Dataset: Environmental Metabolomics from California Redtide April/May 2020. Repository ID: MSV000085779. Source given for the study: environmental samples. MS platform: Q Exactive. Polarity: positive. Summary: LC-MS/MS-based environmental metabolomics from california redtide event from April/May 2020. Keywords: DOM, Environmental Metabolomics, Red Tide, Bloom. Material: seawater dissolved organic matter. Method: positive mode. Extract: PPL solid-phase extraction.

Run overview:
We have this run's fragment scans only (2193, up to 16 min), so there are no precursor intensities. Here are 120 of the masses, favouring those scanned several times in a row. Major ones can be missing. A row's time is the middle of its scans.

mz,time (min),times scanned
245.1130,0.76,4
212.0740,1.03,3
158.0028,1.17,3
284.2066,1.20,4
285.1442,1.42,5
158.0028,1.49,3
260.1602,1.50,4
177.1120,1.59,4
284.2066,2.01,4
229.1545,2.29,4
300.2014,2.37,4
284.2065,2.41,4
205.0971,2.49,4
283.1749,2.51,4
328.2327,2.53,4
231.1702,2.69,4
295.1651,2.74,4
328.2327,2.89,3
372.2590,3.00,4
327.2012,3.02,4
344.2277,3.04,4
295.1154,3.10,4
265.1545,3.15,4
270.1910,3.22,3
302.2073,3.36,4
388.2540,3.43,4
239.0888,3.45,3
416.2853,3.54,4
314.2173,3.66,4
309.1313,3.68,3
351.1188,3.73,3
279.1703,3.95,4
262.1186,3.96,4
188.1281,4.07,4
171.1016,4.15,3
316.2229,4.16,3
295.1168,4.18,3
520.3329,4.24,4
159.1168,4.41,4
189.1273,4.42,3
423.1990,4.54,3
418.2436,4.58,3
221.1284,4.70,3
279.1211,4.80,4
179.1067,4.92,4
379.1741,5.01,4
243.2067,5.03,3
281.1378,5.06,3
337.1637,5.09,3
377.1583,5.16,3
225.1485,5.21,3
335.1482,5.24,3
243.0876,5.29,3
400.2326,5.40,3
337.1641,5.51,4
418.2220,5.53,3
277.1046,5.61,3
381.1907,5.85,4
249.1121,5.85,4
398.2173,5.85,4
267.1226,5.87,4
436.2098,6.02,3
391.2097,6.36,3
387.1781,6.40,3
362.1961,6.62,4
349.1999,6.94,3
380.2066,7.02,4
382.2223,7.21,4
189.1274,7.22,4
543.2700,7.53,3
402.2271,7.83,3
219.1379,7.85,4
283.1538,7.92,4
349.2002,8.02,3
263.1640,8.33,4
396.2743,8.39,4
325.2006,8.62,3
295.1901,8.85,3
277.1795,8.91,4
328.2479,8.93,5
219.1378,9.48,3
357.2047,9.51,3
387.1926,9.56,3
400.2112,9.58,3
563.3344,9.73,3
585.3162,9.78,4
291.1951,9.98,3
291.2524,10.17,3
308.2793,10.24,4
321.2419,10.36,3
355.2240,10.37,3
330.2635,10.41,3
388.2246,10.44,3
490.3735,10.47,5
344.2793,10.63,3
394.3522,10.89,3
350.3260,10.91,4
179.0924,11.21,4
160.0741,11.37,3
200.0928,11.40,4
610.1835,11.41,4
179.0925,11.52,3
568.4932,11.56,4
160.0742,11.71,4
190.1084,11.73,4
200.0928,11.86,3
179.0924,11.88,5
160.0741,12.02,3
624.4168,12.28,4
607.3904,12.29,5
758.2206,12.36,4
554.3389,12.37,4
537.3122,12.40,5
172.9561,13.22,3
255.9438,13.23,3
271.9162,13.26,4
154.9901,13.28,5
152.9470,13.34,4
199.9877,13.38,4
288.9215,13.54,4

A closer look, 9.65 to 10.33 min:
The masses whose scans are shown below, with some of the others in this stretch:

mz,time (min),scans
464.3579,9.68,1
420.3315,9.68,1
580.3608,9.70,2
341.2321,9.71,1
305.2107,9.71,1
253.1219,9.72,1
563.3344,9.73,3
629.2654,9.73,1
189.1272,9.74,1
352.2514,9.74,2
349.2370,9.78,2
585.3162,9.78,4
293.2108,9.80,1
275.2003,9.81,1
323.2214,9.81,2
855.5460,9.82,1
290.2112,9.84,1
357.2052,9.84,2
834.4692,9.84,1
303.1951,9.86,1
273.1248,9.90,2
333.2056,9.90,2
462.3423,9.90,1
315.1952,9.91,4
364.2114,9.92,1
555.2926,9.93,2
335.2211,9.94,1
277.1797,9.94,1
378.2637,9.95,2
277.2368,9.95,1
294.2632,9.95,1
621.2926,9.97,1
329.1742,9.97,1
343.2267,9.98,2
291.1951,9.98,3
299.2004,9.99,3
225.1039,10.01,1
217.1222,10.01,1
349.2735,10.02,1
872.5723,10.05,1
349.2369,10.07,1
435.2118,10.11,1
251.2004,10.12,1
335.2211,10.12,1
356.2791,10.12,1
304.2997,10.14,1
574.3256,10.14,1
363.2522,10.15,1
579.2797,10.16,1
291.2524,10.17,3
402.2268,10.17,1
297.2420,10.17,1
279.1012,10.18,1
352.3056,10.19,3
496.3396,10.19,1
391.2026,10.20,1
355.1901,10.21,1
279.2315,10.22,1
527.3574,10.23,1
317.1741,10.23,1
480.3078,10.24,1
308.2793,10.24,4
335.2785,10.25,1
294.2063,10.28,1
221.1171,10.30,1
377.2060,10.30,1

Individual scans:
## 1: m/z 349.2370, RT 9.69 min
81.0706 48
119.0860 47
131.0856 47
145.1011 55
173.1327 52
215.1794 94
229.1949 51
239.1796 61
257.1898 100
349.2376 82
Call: The ion is C21H33O4+. Estimated probability 1.00.
Fragment ions:
  81.0706 C6H9+
  119.0860 C9H11+
  131.0856 C10H11+
  173.1327 C13H17+
  215.1794 C16H23+
  229.1949 C17H25+
  239.1796 C18H23+
  257.1898 C18H25O+ loss of C3H8O3
  349.2376 C21H33O4+ (precursor)

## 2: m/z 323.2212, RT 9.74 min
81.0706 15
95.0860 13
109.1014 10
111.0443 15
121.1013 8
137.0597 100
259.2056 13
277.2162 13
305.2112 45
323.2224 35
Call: Likely formula C19H30O4 ([M+H]+, ion C19H31O4+). Estimated probability 0.76.
Fragment ions:
  81.0706 C6H9+
  95.0860 C7H11+
  109.1014 C8H13+
  111.0443 C6H7O2+
  137.0597 C8H9O2+
  259.2056 C18H27O+ loss of CH2O2 + H2O
  277.2162 C18H29O2+ loss of CH2O2
  305.2112 C19H29O3+ loss of H2O
  323.2224 C19H31O4+ (precursor)

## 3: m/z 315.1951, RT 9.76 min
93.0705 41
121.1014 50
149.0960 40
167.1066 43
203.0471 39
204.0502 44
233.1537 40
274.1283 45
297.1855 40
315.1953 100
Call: The ion is C20H27O3+. Estimated probability 1.00.
Fragment ions:
  93.0705 C7H9+
  149.0960 C10H13O+
  167.1066 C10H15O2+
  233.1537 C15H21O2+ loss of C5H6O
  297.1855 C20H25O2+ loss of H2O
  315.1953 C20H27O3+ (precursor)

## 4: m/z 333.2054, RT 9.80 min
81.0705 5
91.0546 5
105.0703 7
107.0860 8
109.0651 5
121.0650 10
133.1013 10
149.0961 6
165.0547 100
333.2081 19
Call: Likely formula C20H28O4 ([M+H]+, ion C20H29O4+). Estimated probability 0.75.
Fragment ions:
  81.0705 C6H9+
  91.0546 C7H7+
  105.0703 C8H9+
  107.0860 C8H11+
  109.0651 C7H9O+
  121.0650 C8H9O+
  149.0961 C10H13O+
  165.0547 C9H9O3+
  333.2081 C20H29O4+ (precursor)

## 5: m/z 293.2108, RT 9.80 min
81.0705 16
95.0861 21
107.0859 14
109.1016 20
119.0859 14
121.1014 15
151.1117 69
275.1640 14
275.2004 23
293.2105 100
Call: The ion is C18H29O3+. Estimated probability 1.00.
Fragment ions:
  81.0705 C6H9+
  95.0861 C7H11+
  107.0859 C8H11+
  109.1016 C8H13+
  119.0859 C9H11+
  151.1117 C10H15O+
  275.2004 C18H27O2+ loss of H2O
  293.2105 C18H29O3+ (precursor)

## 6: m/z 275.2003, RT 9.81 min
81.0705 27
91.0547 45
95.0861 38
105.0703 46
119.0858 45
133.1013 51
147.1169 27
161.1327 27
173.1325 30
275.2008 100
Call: The ion is C18H27O2+. Estimated probability 1.00. Class: Fatty Acyls.
Fragment ions:
  81.0705 C6H9+
  91.0547 C7H7+
  95.0861 C7H11+
  105.0703 C8H9+
  119.0858 C9H11+
  147.1169 C11H15+
  161.1327 C12H17+
  173.1325 C13H17+
  275.2008 C18H27O2+ (precursor)

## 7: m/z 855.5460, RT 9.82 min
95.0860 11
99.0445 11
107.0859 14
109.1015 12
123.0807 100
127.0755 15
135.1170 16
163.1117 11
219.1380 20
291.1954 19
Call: Small ions: 163.1117 C11H15O+, 135.1170 C10H15+, 127.0755 C7H11O2+, 123.0807 C8H11O+, 109.1015 C8H13+, 107.0859 C8H11+, 99.0445 C5H7O2+, 95.0860 C7H11+. No formula scored well. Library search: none.

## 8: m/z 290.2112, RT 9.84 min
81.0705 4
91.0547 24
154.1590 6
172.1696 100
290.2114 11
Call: Likely formula C18H27NO2 ([M+H]+, ion C18H28NO2+). Estimated probability 0.97.
Fragment ions:
  81.0705 C6H9+
  91.0547 C7H7+
  154.1590 C10H20N+
  172.1696 C10H22NO+
  290.2114 C18H28NO2+ (precursor)

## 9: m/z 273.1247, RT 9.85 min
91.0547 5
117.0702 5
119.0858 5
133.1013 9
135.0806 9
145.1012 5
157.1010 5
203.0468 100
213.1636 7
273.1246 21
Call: Formula candidates: C13H22O4P+, score 0.11. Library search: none.

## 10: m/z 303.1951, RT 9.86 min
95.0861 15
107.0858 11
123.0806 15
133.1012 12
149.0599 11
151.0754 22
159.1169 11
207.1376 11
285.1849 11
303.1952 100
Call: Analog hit: FA 18:4+1O | CCC=CCC1C(=O)C=CC1CCCCCCCC(=O)O | [M+H-H2O]+ | delta +27.9949 | +CO. Ion formula C19H27O3+. Treat the relationship as a lead only.
Fragment ions:
  95.0861 C7H11+
  107.0858 C8H11+
  123.0806 C8H11O+
  149.0599 C9H9O2+
  151.0754 C9H11O2+
  159.1169 C12H15+
  207.1376 C13H19O2+ loss of C6H8O
  285.1849 C19H25O2+ loss of H2O
  303.1952 C19H27O3+ (precursor)

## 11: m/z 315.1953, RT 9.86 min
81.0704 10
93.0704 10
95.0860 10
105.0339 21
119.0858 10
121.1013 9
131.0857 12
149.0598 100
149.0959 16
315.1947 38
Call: The ion is C20H27O3+. Estimated probability 1.00.
Fragment ions:
  81.0704 C6H9+
  93.0704 C7H9+
  95.0860 C7H11+
  105.0339 C7H5O+
  119.0858 C9H11+
  131.0857 C10H11+
  149.0598 C9H9O2+
  149.0959 C10H13O+
  315.1947 C20H27O3+ (precursor)

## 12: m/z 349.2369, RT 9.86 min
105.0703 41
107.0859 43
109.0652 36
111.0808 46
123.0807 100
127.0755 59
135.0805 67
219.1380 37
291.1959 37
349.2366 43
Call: The ion is C21H33O4+. Estimated probability 1.00.
Fragment ions:
  105.0703 C8H9+
  107.0859 C8H11+
  109.0652 C7H9O+
  111.0808 C7H11O+
  123.0807 C8H11O+
  127.0755 C7H11O2+
  219.1380 C14H19O2+
  291.1959 C18H27O3+ loss of C3H6O
  349.2366 C21H33O4+ (precursor)

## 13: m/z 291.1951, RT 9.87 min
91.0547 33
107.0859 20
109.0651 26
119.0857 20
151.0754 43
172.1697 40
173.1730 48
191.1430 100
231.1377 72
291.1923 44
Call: The ion is C18H27O3+. Estimated probability 1.00.
Fragment ions:
  91.0547 C7H7+
  107.0859 C8H11+
  109.0651 C7H9O+
  119.0857 C9H11+
  151.0754 C9H11O2+
  191.1430 C13H19O+
  231.1377 C15H19O2+ loss of C3H8O

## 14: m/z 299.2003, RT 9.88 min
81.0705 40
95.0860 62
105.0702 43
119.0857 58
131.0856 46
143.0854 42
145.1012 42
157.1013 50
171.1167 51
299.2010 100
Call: The ion is C20H27O2+. Estimated probability 1.00.
Fragment ions:
  81.0705 C6H9+
  95.0860 C7H11+
  105.0702 C8H9+
  119.0857 C9H11+
  131.0856 C10H11+
  143.0854 C11H11+
  157.1013 C12H13+
  171.1167 C13H15+
  299.2010 C20H27O2+ (precursor)

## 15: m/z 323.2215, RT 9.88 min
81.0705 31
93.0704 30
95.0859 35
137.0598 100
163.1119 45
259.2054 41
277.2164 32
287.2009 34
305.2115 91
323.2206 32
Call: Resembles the [M+H]+ spectrum of 6-Oxocativic acid (CC1=CC(=O)C2C(C)(C)CCCC2(C)C1CCC(C)CC(=O)O, m/z 321.2424); the precursor differs by +O -CH2. So [M+H]+ of C19H30O4. The link is tentative.
Fragment ions:
  81.0705 C6H9+
  93.0704 C7H9+
  95.0859 C7H11+
  137.0598 C8H9O2+
  163.1119 C11H15O+
  259.2054 C18H27O+ loss of CH2O2 + H2O
  277.2164 C18H29O2+ loss of CH2O2
  287.2009 C19H27O2+ loss of 2 H2O
  305.2115 C19H29O3+ loss of H2O
  323.2206 C19H31O4+ (precursor)

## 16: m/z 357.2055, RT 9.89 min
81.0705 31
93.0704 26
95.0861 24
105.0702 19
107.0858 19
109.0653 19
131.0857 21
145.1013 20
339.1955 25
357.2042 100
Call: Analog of Gestoden (C#CC1(O)C=CC2C3CC=C4CC(=O)CCC4C3CCC21CC); mass difference +46.0055, +CH2O2. So [M+H]+ of C22H28O4. The formula is firmer than the structure.
Fragment ions:
  81.0705 C6H9+
  93.0704 C7H9+
  95.0861 C7H11+
  105.0702 C8H9+
  107.0858 C8H11+
  109.0653 C7H9O+
  131.0857 C10H11+
  339.1955 C22H27O3+ loss of H2O
  357.2042 C22H29O4+ (precursor)

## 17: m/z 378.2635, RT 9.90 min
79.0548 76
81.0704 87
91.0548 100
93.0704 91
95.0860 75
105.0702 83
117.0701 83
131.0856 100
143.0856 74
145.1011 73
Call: The ion is C22H36NO4+. Estimated probability 1.00.
Fragment ions:
  79.0548 C6H7+
  81.0704 C6H9+
  91.0548 C7H7+
  93.0704 C7H9+
  95.0860 C7H11+
  105.0702 C8H9+
  117.0701 C9H9+
  131.0856 C10H11+
  143.0856 C11H11+

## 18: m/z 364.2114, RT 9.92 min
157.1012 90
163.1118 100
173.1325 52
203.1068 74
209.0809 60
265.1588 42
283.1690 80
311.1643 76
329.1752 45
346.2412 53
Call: The ion is C20H30NO5+. Estimated probability 0.99.
Fragment ions:
  157.1012 C12H13+
  163.1118 C11H15O+
  173.1325 C13H17+
  203.1068 C13H15O2+
  209.0809 C11H13O4+
  265.1588 C19H21O+
  283.1690 C19H23O2+
  311.1643 C20H23O3+ loss of 2 H2O + NH3
  329.1752 C20H25O4+ loss of H2O + NH3

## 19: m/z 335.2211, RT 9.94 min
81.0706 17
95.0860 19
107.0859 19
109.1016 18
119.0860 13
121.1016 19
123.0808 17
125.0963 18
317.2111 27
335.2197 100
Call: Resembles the [M+H-2H2O]+ spectrum of FA 18:2;O3 (m/z 293.2111); the precursor differs by +C2H2O. That gives C20H31O4+. The scaffold is a hypothesis.
Fragment ions:
  81.0706 C6H9+
  95.0860 C7H11+
  107.0859 C8H11+
  109.1016 C8H13+
  119.0860 C9H11+
  123.0808 C8H11O+
  125.0963 C8H13O+
  317.2111 C20H29O3+ loss of H2O
  335.2197 C20H31O4+ (precursor)

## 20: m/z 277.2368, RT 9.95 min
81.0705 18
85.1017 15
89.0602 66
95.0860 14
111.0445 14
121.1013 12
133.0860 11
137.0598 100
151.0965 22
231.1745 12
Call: Likely formula C15H32O4 ([M+H]+, ion C15H33O4+). Estimated probability 0.99.
Fragment ions:
  81.0705 C6H9+
  85.1017 C6H13+
  95.0860 C7H11+
  151.0965 C6H15O4+
Structure candidates for C15H32O4 [M+H]+, most likely first:
  2-[2-(2-nonoxyethoxy)ethoxy]ethanol, CCCCCCCCCOCCOCCOCCO 0.44
  something else 0.56

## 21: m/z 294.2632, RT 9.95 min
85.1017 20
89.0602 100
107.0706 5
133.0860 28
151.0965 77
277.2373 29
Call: Comes out with scan 20, and together they fit one molecule, C15H32O4, as [M+H]+ there and [M+NH4]+ here. That would make the ion C15H36NO4+.
Fragment ions:
  85.1017 C6H13+
  107.0706 C4H11O3+
  151.0965 C6H15O4+
  277.2373 C15H33O4+ loss of NH3
Structure candidates for C15H32O4 [M+NH4]+, most likely first:
  2-[2-(2-nonoxyethoxy)ethoxy]ethanol, CCCCCCCCCOCCOCCOCCO 0.45
  2-[2-[2-(7-methyloctoxy)ethoxy]ethoxy]ethanol, CC(C)CCCCCCOCCOCCOCCO 0.04
  something else 0.51

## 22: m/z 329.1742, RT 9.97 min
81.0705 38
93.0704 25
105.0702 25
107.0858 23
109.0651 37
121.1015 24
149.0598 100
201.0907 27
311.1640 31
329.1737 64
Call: The ion is C20H25O4+. Estimated probability 1.00.
Fragment ions:
  81.0705 C6H9+
  93.0704 C7H9+
  105.0702 C8H9+
  107.0858 C8H11+
  109.0651 C7H9O+
  149.0598 C9H9O2+
  201.0907 C13H13O2+
  311.1640 C20H23O3+ loss of H2O
  329.1737 C20H25O4+ (precursor)

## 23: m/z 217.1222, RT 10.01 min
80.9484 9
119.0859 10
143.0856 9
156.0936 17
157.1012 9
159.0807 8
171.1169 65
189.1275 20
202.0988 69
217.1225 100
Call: The ion is C14H17O2+. Estimated probability 0.99.
Fragment ions:
  119.0859 C9H11+ loss of C5H6O2
  143.0856 C11H11+ loss of C3H6O2
  156.0936 C12H12+•
  157.1012 C12H13+ loss of C2H4O2
  159.0807 C11H11O+ loss of C3H6O
  171.1169 C13H15+ loss of CH2O2
  189.1275 C13H17O+ loss of CO
  202.0988 C13H14O2+•
  217.1225 C14H17O2+ (precursor)

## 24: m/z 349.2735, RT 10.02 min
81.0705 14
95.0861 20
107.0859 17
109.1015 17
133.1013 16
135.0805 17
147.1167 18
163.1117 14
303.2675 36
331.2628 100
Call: The ion is C22H37O3+. Estimated probability 1.00.
Fragment ions:
  81.0705 C6H9+
  95.0861 C7H11+
  107.0859 C8H11+
  109.1015 C8H13+
  147.1167 C11H15+
  163.1117 C11H15O+
  331.2628 C22H35O2+ loss of H2O
Structure candidates for C22H36O3 [M+H]+, most likely first:
  CC=Cc1oc(CCCCCCCCCCCCC(=O)O)c(C)c1C (in silico) 0.06
  CCCC=Cc1oc(CCCCCCCCCCC(=O)O)c(C)c1C 0.06
  something else 0.88

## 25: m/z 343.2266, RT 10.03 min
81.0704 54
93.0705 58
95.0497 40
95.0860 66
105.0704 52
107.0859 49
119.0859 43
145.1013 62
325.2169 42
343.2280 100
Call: The ion is C22H31O3+. Estimated probability 1.00.
Fragment ions:
  81.0704 C6H9+
  93.0705 C7H9+
  95.0497 C6H7O+
  95.0860 C7H11+
  105.0704 C8H9+
  107.0859 C8H11+
  119.0859 C9H11+
  325.2169 C22H29O2+ loss of H2O
  343.2280 C22H31O3+ (precursor)

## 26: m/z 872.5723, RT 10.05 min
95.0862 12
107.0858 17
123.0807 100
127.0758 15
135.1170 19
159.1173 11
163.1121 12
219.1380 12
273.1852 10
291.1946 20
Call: Tentative composition C46H82NO14+. Estimated probability 0.65.
Fragment ions:
  95.0862 C7H11+
  107.0858 C8H11+
  123.0807 C8H11O+
  127.0758 C7H11O2+
  135.1170 C10H15+
  159.1173 C12H15+
  163.1121 C11H15O+
  219.1380 C14H19O2+
  273.1852 C18H25O2+

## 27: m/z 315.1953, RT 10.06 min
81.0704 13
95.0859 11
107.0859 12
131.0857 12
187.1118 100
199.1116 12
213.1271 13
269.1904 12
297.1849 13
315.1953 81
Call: Level 3: C20H26O3 | [M+H]+ | 1,4a-dimethyl-9-oxo-7-propan-2-yl-3,4,10,10a-tetrahydro-2H-phenanthrene-1-carboxylic acid or isomer | CC(C)c1ccc2c(c1)C(=O)CC1C(C)(C(=O)O)CCCC21C.
Fragment ions:
  81.0704 C6H9+
  95.0859 C7H11+
  107.0859 C8H11+
  131.0857 C10H11+
  187.1118 C13H15O+
  199.1116 C14H15O+
  213.1271 C15H17O+
  315.1953 C20H27O3+ (precursor)

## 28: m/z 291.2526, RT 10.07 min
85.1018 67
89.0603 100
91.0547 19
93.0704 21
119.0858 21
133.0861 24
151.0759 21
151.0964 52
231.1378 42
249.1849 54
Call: Likely formula C16H34O4 ([M+H]+, ion C16H35O4+). Estimated probability 0.97.
Fragment ions:
  85.1018 C6H13+
  91.0547 C7H7+
  93.0704 C7H9+
  119.0858 C9H11+
  151.0964 C6H15O4+
Structure candidates for C16H34O4 [M+H]+, most likely first:
  2-[2-(2-decoxyethoxy)ethoxy]ethanol, CCCCCCCCCCOCCOCCOCCO 0.18
  2-[2-[2-(8-methylnonoxy)ethoxy]ethoxy]ethanol, CC(C)CCCCCCCOCCOCCOCCO 0.04
  something else 0.78

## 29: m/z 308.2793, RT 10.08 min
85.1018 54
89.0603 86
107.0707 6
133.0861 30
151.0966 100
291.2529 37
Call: Comes out with scan 28, and the two masses fit one molecule, C16H34O4, as [M+H]+ there and [M+NH4]+ here. [M+NH4]+ of C16H34O4; a weak lead is 2-[2-(2-decoxyethoxy)ethoxy]ethanol, CCCCCCCCCCOCCOCCOCCO or something close to it. Estimated probability 0.56.
Fragment ions:
  85.1018 C6H13+
  107.0707 C4H11O3+
  151.0966 C6H15O4+
  291.2529 C16H35O4+ loss of NH3

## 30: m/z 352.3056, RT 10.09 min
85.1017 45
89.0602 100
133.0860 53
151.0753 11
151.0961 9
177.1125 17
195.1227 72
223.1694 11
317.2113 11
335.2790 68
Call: Likely formula C18H38O5 ([M+NH4]+, ion C18H42NO5+). Estimated probability 0.95.
Fragment ions:
  85.1017 C6H13+
  151.0961 C6H15O4+
  195.1227 C8H19O5+
  335.2790 C18H39O5+ loss of NH3
Structure candidates for C18H38O5 [M+NH4]+, most likely first:
  2-[2-[2-(2-decoxyethoxy)ethoxy]ethoxy]ethanol, CCCCCCCCCCOCCOCCOCCOCCO 0.37
  2-[2-[2-[2-(8-methylnonoxy)ethoxy]ethoxy]ethoxy]ethanol, CC(C)CCCCCCCOCCOCCOCCOCCO 0.05
  something else 0.58

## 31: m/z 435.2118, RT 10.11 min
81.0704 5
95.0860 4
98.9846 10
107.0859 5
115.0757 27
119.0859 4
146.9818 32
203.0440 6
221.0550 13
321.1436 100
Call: Likely formula C18H37O8P ([M+Na]+, ion C18H37NaO8P+). Estimated probability 0.94.
Fragment ions:
  81.0704 C6H9+
  95.0860 C7H11+
  107.0859 C8H11+
  115.0757 C6H11O2+
  119.0859 C9H11+
  146.9818 C2H5NaO4P+
  203.0440 C6H13NaO4P+
  221.0550 C6H15NaO5P+
  321.1436 C12H27NaO6P+
Structure candidates for C18H37O8P [M+Na]+, most likely first:
  bis(2-butoxyethyl) 2-(4-oxobutoxy)ethyl phosphate, CCCCOCCOP(=O)(OCCOCCCC)OCCOCCCC=O 0.11
  CCCCOCCOP(=O)(OCCOCCCC)OCCOC(=O)CCC (in silico) 0.08
  CCCCOCCOP(=O)(OCCOCCCC)OCCOC(=O)C(C)C (in silico) 0.03
  something else 0.78

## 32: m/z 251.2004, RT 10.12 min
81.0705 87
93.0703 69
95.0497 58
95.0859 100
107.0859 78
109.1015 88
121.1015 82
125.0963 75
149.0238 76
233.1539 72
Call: The ion is C16H27O2+. Estimated probability 1.00.
Fragment ions:
  81.0705 C6H9+
  93.0703 C7H9+
  95.0497 C6H7O+
  95.0859 C7H11+
  107.0859 C8H11+
  109.1015 C8H13+
  125.0963 C8H13O+

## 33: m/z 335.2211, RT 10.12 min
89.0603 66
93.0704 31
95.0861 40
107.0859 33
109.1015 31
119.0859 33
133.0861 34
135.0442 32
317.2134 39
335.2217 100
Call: The ion is C20H31O4+. Estimated probability 0.97.
Fragment ions:
  93.0704 C7H9+
  95.0861 C7H11+
  107.0859 C8H11+
  109.1015 C8H13+
  119.0859 C9H11+
  135.0442 C8H7O2+
  335.2217 C20H31O4+ (precursor)

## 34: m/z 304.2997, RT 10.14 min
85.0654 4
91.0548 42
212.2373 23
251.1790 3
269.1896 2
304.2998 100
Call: Benzododecinium, CCCCCCCCCCCC[N+](C)(C)Cc1ccccc1 or a close isomer (C21H38N, [M]+). Estimated probability 0.95.
Fragment ions:
  91.0548 C7H7+
  212.2373 C14H30N+ loss of C7H8
  304.2998 C21H38N+ (precursor)

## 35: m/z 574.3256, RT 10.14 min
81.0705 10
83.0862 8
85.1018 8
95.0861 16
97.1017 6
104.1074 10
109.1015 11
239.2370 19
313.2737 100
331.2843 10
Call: A weak lead: SQMG 16:0, C25H48O11S, [M+NH4]+. Estimated probability 0.59.
Fragment ions:
  81.0705 C6H9+
  83.0862 C6H11+
  85.1018 C6H13+
  95.0861 C7H11+
  97.1017 C7H13+
  109.1015 C8H13+
  239.2370 C16H31O+
  313.2737 C19H37O3+
  331.2843 C19H39O4+

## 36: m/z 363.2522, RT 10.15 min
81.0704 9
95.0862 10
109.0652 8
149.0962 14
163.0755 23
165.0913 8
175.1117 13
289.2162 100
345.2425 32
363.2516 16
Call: The ion is C22H35O4+. Estimated probability 0.99.
Fragment ions:
  81.0704 C6H9+
  95.0862 C7H11+
  109.0652 C7H9O+
  149.0962 C10H13O+
  163.0755 C10H11O2+
  165.0913 C10H13O2+
  175.1117 C12H15O+
  289.2162 C19H29O2+ loss of C3H6O2
  345.2425 C22H33O3+ loss of H2O
  363.2516 C22H35O4+ (precursor)

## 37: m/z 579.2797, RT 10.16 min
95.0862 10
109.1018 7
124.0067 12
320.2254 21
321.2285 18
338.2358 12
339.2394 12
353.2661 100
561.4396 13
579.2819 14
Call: Appears at about the same time as scan 35, and the two masses fit one molecule, C25H48O11S, as [M+NH4]+ there and [M+Na]+ here. A weak lead: SQMG 16:0, C25H48O11S, [M+Na]+. This ion alone may not settle the call. Estimated probability 0.55.
Fragment ions:
  95.0862 C7H11+
  109.1018 C8H13+
  321.2285 C16H33O6+
  339.2394 C16H35O7+
  353.2661 C19H38NaO4+
  579.2819 C25H48NaO11S+ (precursor)

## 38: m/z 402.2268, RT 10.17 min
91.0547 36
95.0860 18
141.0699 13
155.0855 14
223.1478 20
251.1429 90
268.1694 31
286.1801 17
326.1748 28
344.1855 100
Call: The ion is C23H32NO5+. Estimated probability 0.95.
Fragment ions:
  91.0547 C7H7+
  95.0860 C7H11+
  141.0699 C11H9+
  155.0855 C12H11+
  223.1478 C17H19+
  251.1429 C18H19O+
  268.1694 C18H22NO+
  286.1801 C18H24NO2+
  326.1748 C20H24NO3+ loss of C3H8O2
  344.1855 C20H26NO4+ loss of C3H6O

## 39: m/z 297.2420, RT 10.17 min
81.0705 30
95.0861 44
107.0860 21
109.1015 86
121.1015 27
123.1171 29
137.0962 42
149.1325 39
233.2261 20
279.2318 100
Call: The ion is C18H33O3+. Estimated probability 1.00.
Fragment ions:
  81.0705 C6H9+
  95.0861 C7H11+
  107.0860 C8H11+
  109.1015 C8H13+
  123.1171 C9H15+
  137.0962 C9H13O+
  149.1325 C11H17+
  233.2261 C17H29+ loss of CH2O2 + H2O
  279.2318 C18H31O2+ loss of H2O

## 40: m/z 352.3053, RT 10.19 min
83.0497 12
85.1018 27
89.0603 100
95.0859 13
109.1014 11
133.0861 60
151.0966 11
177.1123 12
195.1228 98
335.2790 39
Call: Likely formula C18H38O5 ([M+NH4]+, ion C18H42NO5+). Estimated probability 0.94.
Fragment ions:
  83.0497 C5H7O+
  85.1018 C6H13+
  95.0859 C7H11+
  109.1014 C8H13+
  151.0966 C6H15O4+
  195.1228 C8H19O5+
  335.2790 C18H39O5+ loss of NH3
Structure candidates for C18H38O5 [M+NH4]+, most likely first:
  2-[2-[2-(2-decoxyethoxy)ethoxy]ethoxy]ethanol, CCCCCCCCCCOCCOCCOCCOCCO 0.37
  2-[2-[2-[2-(8-methylnonoxy)ethoxy]ethoxy]ethoxy]ethanol, CC(C)CCCCCCCOCCOCCOCCOCCO 0.05
  something else 0.58

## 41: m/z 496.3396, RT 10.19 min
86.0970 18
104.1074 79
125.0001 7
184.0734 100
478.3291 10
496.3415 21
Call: Fragments are those of a lysophosphatidylcholine. Mass fits LPC 16:0, C24H50NO7P, as [M+H]+. The spectrum gives chain length, not branching or attachment site.
Fragment ions:
  86.0970 C5H12N+
  104.1074 C5H14NO+
  125.0001 C2H6O4P+
  184.0734 C5H15NO4P+
  478.3291 C24H49NO6P+ loss of H2O
  496.3415 C24H51NO7P+ (precursor)

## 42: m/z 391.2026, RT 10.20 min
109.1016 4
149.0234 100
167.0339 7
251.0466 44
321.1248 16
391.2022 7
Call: The ion is C22H32O4P+.

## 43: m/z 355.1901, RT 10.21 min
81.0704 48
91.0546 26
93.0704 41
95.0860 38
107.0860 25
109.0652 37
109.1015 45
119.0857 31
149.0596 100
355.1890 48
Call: The ion is C22H27O4+. Estimated probability 1.00.
Fragment ions:
  81.0704 C6H9+
  91.0546 C7H7+
  93.0704 C7H9+
  95.0860 C7H11+
  107.0860 C8H11+
  109.0652 C7H9O+
  109.1015 C8H13+
  119.0857 C9H11+
  149.0596 C9H9O2+
  355.1890 C22H27O4+ (precursor)

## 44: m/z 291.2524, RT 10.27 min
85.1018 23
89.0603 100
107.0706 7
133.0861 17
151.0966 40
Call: Elutes with scan 29, and the two masses fit one molecule, C16H34O4, as [M+NH4]+ there and [M+H]+ here. So this ion is probably C16H35O4+.
Fragment ions:
  85.1018 C6H13+
  107.0706 C4H11O3+
  151.0966 C6H15O4+

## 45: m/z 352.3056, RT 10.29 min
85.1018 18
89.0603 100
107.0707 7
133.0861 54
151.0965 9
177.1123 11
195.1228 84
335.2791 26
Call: Likely formula C18H38O5 ([M+NH4]+, ion C18H42NO5+). Estimated probability 0.99.
Fragment ions:
  85.1018 C6H13+
  107.0707 C4H11O3+
  151.0965 C6H15O4+
  195.1228 C8H19O5+
  335.2791 C18H39O5+ loss of NH3
Structure candidates for C18H38O5 [M+NH4]+, most likely first:
  2-[2-[2-(2-decoxyethoxy)ethoxy]ethoxy]ethanol, CCCCCCCCCCOCCOCCOCCOCCO 0.37
  2-[2-[2-[2-(8-methylnonoxy)ethoxy]ethoxy]ethoxy]ethanol, CC(C)CCCCCCCOCCOCCOCCOCCO 0.05
  something else 0.58

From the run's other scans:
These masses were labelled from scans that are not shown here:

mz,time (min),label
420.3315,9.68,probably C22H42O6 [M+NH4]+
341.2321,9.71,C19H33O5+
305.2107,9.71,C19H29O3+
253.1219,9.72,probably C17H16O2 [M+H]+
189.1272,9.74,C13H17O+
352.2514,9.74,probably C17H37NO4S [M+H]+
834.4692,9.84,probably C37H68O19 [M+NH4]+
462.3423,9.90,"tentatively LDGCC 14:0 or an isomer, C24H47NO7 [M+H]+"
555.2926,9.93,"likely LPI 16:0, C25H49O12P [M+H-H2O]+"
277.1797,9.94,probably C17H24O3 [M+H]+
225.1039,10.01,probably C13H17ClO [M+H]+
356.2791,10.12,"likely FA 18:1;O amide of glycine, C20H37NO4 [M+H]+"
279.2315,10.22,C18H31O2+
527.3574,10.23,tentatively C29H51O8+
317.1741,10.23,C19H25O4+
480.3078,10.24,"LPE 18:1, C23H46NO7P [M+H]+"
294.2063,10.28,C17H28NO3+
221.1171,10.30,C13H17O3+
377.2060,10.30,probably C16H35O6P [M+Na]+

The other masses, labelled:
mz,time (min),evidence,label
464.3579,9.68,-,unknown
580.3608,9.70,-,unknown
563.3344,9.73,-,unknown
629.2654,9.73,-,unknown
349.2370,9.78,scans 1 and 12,C21H33O4+
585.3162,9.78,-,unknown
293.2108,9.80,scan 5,C18H29O3+
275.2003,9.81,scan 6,C18H27O2+
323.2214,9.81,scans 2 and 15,probably C19H30O4 [M+H]+
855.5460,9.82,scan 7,unknown
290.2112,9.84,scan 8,probably C18H27NO2 [M+H]+
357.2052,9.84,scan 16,probably C22H28O4 [M+H]+
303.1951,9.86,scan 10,C19H27O3+
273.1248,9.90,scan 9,unknown
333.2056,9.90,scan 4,probably C20H28O4 [M+H]+
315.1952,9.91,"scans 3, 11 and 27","tentatively 1,4a-dimethyl-9-oxo-7-propan-2-yl-3,4,10,10a-tetrahydro-2H-phenanthrene-1-carboxylic acid or an isomer, C20H26O3 [M+H]+"
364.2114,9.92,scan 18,C20H30NO5+
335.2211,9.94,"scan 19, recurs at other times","C20H31O4+ (perhaps background, or a peak's tail)"
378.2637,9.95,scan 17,C22H36NO4+
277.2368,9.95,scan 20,probably C15H32O4 [M+H]+
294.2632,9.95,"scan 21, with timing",probably [M+NH4]+ of the molecule that gives 277.2368 (C15H32O4)
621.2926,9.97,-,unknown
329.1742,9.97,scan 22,C20H25O4+
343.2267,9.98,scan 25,C22H31O3+
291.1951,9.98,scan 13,C18H27O3+
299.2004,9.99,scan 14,C20H27O2+
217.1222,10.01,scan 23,C14H17O2+
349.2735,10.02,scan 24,C22H37O3+
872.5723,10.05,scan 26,tentatively C46H82NO14+
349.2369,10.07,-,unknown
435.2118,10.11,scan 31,probably C18H37O8P [M+Na]+
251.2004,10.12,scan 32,C16H27O2+
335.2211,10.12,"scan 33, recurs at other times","C20H31O4+ (perhaps background, or a peak's tail)"
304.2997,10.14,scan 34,"Benzododecinium or an isomer, C21H38N [M]+, usually a lab contaminant"
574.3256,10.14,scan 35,"tentatively SQMG 16:0, C25H48O11S [M+NH4]+"
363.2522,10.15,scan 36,C22H35O4+
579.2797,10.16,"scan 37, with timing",probably [M+Na]+ of the molecule that gives 574.3256 (tentatively SQMG 16:0)
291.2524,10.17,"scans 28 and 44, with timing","probably [M+H]+ of the molecule that gives 308.2793 (tentatively 2-[2-(2-decoxyethoxy)ethoxy]ethanol or an isomer), usually a lab contaminant"
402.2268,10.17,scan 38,C23H32NO5+
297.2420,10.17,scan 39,C18H33O3+
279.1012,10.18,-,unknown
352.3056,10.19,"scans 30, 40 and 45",probably C18H38O5 [M+NH4]+
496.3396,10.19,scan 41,"LPC 16:0, C24H50NO7P [M+H]+"
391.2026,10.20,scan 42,probably C22H32O4P+
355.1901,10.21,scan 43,C22H27O4+
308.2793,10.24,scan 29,"tentatively 2-[2-(2-decoxyethoxy)ethoxy]ethanol or an isomer, C16H34O4 [M+NH4]+, usually a lab contaminant"
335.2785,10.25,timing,probably [M+H]+ of the molecule that gives 352.3056 (C18H38O5)

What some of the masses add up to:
- At 9.95 min, 2 masses probably come from one molecule, C15H32O4: 277.2368 [M+H]+ and 294.2632 [M+NH4]+.
- At 10.14 min, 2 masses probably come from one molecule, tentatively SQMG 16:0 (C25H48O11S): 574.3256 [M+NH4]+ and 579.2797 [M+Na]+.
- At 10.19 min, 2 masses probably come from one molecule, C18H38O5: 352.3056 [M+NH4]+ and 335.2785 [M+H]+.
- At 10.24 min, 2 masses probably come from one molecule, tentatively 2-[2-(2-decoxyethoxy)ethoxy]ethanol or an isomer (C16H34O4), usually a lab contaminant: 308.2793 [M+NH4]+ and 291.2524 [M+H]+.